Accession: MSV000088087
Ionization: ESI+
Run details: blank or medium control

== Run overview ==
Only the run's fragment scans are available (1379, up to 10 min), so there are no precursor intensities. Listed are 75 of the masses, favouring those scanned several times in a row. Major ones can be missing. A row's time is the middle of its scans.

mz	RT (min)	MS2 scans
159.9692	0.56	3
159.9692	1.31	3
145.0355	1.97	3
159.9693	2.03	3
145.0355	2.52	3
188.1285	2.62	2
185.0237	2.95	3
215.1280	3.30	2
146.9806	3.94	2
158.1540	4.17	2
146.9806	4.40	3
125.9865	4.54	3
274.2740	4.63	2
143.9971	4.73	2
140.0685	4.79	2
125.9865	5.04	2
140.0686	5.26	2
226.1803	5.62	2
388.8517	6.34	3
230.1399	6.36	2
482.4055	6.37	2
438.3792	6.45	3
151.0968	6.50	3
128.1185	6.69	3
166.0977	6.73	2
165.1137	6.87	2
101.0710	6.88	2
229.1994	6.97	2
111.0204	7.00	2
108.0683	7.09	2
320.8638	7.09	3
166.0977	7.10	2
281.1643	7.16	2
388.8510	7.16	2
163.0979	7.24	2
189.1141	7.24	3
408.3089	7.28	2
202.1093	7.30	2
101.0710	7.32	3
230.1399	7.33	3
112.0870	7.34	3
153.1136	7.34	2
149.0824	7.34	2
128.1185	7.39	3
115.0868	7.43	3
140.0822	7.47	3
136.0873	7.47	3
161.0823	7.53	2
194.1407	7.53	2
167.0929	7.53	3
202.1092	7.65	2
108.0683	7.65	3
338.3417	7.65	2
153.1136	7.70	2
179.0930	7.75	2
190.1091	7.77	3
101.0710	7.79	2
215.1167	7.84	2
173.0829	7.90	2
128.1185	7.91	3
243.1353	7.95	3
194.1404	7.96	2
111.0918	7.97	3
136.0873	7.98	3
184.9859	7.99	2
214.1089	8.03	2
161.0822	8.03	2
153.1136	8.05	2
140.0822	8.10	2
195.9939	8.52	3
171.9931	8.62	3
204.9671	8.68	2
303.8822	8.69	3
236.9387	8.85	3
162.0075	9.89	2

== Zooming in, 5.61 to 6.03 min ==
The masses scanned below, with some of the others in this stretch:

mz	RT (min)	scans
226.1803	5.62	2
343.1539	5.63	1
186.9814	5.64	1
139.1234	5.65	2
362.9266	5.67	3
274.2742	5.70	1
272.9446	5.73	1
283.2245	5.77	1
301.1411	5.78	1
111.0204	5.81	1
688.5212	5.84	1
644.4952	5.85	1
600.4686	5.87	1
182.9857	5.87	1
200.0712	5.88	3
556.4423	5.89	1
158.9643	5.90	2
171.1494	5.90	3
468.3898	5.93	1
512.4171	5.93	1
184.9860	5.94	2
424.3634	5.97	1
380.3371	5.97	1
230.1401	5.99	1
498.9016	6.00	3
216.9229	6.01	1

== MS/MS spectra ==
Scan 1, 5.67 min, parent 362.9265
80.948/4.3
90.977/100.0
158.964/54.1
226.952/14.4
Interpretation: Likely salt cluster ion.

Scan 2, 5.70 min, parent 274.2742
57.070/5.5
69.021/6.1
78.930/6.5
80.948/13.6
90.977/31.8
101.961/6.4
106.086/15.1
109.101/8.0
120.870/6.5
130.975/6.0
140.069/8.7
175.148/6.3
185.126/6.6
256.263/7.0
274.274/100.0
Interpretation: The ion is C16H36NO2+.

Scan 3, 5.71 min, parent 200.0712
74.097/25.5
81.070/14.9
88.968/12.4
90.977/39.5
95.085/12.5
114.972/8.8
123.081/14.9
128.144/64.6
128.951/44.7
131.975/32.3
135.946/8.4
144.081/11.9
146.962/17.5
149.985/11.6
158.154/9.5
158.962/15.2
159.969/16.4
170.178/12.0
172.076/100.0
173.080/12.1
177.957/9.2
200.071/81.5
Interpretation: Ion formula probably C12H10NO2+. This spectrum alone may not be enough to confirm it. Much of the strong signal is not assigned to this ion.

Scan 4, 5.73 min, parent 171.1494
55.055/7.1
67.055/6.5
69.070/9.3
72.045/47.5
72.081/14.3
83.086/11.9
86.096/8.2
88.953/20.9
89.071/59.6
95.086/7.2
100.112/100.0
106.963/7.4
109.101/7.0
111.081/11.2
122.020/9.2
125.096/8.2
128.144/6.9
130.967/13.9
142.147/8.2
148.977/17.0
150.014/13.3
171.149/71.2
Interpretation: C9H19N2O+; most likely C9H18N2O as [M+H]+. No structure assigned.
Peak assignments: m/z 55.055 C4H7+ | m/z 67.055 C5H7+ | m/z 69.070 C5H9+ | m/z 72.045 C3H6NO+ (loss of C6H13N) | m/z 72.081 C4H10N+ (loss of C5H9NO) | m/z 83.086 C6H11+ (loss of C3H8N2O) | m/z 86.096 C5H12N+ (loss of C4H7NO) | m/z 89.071 C3H9N2O+ (loss of C6H10) | m/z 95.086 C7H11+ (loss of C2H8N2O) | m/z 100.112 C6H14N+ (loss of C3H5NO) | m/z 109.101 C8H13+ (loss of CH6N2O) | m/z 111.081 C7H11O+ (loss of C2H8N2) | m/z 125.096 C8H13O+ (loss of CH6N2) | m/z 128.144 C8H18N+ (loss of HNCO) | m/z 171.149 precursor

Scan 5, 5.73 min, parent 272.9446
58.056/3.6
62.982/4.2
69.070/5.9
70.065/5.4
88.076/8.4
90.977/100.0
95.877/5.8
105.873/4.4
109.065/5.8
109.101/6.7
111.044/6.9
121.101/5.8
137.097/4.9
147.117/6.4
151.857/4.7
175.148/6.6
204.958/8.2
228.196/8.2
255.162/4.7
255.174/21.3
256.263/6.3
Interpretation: Likely inorganic or metal-containing ion.

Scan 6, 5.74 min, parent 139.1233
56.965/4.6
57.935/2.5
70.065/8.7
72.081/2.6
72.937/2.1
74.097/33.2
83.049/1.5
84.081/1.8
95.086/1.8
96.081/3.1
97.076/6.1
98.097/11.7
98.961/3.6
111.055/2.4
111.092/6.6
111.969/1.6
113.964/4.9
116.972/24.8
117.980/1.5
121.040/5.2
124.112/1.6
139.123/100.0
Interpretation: Ion formula probably C8H15N2+. A better scan would help confirm this.
Peak assignments: m/z 70.065 C4H8N+ (loss of C4H7N) | m/z 72.081 C4H10N+ (loss of C4H5N) | m/z 74.097 C4H12N+ (loss of C4H3N) | m/z 84.081 C5H10N+ (loss of C3H5N) | m/z 95.086 C7H11+ (loss of CH4N2) | m/z 96.081 C6H10N+ (loss of C2H5N) | m/z 97.076 C5H9N2+ (loss of C3H6) | m/z 98.097 C6H12N+ (loss of C2H3N) | m/z 111.092 C6H11N2+ (loss of C2H4) | m/z 139.123 precursor

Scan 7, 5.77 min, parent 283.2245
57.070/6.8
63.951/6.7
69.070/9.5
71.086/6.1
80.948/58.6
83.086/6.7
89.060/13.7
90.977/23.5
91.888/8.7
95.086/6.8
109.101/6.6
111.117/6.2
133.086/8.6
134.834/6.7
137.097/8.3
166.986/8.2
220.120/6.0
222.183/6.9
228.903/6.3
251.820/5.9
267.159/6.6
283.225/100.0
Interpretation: Likely inorganic or metal-containing ion. A better scan would help confirm this.

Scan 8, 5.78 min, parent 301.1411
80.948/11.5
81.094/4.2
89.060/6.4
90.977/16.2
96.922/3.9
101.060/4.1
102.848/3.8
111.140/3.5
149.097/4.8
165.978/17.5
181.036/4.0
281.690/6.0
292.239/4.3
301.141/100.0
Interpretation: Ion formula probably C16H22NaO4+. A better scan would help confirm this.

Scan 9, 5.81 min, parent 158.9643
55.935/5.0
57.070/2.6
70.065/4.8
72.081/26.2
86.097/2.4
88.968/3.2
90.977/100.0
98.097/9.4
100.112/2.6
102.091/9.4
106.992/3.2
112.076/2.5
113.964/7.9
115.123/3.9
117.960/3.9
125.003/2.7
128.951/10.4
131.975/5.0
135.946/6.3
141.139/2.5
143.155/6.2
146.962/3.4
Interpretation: Unknown.

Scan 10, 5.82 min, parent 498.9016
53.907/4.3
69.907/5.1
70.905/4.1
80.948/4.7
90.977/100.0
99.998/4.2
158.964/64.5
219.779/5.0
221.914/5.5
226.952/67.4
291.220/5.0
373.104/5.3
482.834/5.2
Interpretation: Likely salt cluster ion.

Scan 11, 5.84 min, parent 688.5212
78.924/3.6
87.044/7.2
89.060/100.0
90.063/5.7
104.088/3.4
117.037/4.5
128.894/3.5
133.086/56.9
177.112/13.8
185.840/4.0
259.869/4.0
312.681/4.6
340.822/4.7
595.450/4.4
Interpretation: C34H74NO12+; most likely C34H70O12 as [M+NH4]+. No structure assigned. Likely class: Organooxygen compounds.
Structure candidates for C34H70O12 [M+NH4]+, most likely first: CCCCCCCCCCCCOCCOCCOCCOCCOCCOCCOCCOCCOCCOCCOCCO, p=0.36 | CCCCCCCCCCC(C)OCCOCCOCCOCCOCCOCCOCCOCCOCCOCCOCCO (in silico), p=0.04 | none of these, p=0.60
Peak assignments: m/z 87.044 C4H7O2+ | m/z 89.060 C4H9O2+ | m/z 133.086 C6H13O3+ | m/z 177.112 C8H17O4+

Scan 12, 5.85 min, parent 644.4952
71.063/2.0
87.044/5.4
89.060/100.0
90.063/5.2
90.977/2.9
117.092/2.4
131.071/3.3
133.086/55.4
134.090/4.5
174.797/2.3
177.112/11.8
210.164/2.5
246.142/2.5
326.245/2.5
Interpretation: C32H70NO11+; most likely C32H66O11 as [M+NH4]+. No structure assigned. Likely class: Organooxygen compounds.
Structure candidates for C32H66O11 [M+NH4]+, most likely first: CCCCCCCCCCCCOCCOCCOCCOCCOCCOCCOCCOCCOCCOCCO, p=0.37 | CC(C)CC(C)CC(CC(C)C)OCCOCCOCCOCCOCCOCCOCCOCCOCCOCCO, p=0.06 | CCCCCCCCCCC(C)OCCOCCOCCOCCOCCOCCOCCOCCOCCOCCO (in silico), p=0.04 | none of these, p=0.53
Peak assignments: m/z 87.044 C4H7O2+ | m/z 89.060 C4H9O2+ | m/z 133.086 C6H13O3+ | m/z 177.112 C8H17O4+

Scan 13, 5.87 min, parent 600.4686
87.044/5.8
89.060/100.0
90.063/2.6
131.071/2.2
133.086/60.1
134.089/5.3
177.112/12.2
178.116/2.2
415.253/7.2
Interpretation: [M+NH4]+ of C30H62O10; probably Polidocanol, CCCCCCCCCCCCOCCOCCOCCOCCOCCOCCOCCOCCOCCO or a near isomer.
Peak assignments: m/z 87.044 C4H7O2+ | m/z 89.060 C4H9O2+ | m/z 133.086 C6H13O3+ | m/z 177.112 C8H17O4+

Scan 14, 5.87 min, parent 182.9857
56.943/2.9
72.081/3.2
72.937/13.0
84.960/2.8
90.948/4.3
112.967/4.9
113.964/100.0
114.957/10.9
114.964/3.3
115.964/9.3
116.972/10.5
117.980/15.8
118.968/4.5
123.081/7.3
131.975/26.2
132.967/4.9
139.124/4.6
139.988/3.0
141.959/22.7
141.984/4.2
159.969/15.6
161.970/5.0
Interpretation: Likely inorganic or metal-containing ion.

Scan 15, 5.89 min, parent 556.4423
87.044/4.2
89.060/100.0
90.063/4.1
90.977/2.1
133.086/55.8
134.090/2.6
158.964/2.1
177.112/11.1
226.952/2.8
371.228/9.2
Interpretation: [M+NH4]+ of C28H58O9; probably Octaethylene glycol monododecyl ether, CCCCCCCCCCCCOCCOCCOCCOCCOCCOCCOCCOCCO or a near isomer.
Peak assignments: m/z 87.044 C4H7O2+ | m/z 89.060 C4H9O2+ | m/z 133.086 C6H13O3+ | m/z 177.112 C8H17O4+ | m/z 371.228 C16H35O9+

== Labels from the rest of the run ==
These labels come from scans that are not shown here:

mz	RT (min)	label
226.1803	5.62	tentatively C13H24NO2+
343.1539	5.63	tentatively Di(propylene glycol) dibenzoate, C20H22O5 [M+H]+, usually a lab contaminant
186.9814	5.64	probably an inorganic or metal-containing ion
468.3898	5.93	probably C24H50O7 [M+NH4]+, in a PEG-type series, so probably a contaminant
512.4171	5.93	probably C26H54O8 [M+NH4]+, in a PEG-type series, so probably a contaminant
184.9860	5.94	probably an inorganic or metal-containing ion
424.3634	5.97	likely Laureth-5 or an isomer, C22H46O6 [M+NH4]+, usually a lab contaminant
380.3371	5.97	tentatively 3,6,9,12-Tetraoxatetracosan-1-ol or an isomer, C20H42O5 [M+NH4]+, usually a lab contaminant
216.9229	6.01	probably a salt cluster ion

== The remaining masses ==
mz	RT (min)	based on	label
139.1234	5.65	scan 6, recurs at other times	tentatively C8H15N2+ (perhaps background, or a peak's tail)
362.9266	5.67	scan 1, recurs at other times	probably a salt cluster ion (perhaps background, or a peak's tail)
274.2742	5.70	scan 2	probably C16H36NO2+
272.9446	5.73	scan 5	probably an inorganic or metal-containing ion
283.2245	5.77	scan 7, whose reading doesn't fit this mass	unknown
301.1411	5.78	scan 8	tentatively C16H22NaO4+
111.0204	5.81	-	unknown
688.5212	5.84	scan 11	probably C34H70O12 [M+NH4]+, in a PEG-type series, so probably a contaminant
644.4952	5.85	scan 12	probably C32H66O11 [M+NH4]+, in a PEG-type series, so probably a contaminant
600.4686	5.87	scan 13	likely Polidocanol or an isomer, C30H62O10 [M+NH4]+, usually a lab contaminant
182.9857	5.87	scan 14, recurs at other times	probably an inorganic or metal-containing ion (perhaps background, or a peak's tail)
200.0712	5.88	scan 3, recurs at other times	tentatively C12H10NO2+ (the spectrum may be mixed) (perhaps background, or a peak's tail)
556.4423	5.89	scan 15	likely Octaethylene glycol monododecyl ether or an isomer, C28H58O9 [M+NH4]+, usually a lab contaminant
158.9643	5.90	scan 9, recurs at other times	unknown (perhaps background, or a peak's tail)
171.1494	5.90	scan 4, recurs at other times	probably C9H18N2O [M+H]+ (perhaps background, or a peak's tail)
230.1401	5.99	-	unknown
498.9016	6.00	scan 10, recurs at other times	probably a salt cluster ion (perhaps background, or a peak's tail)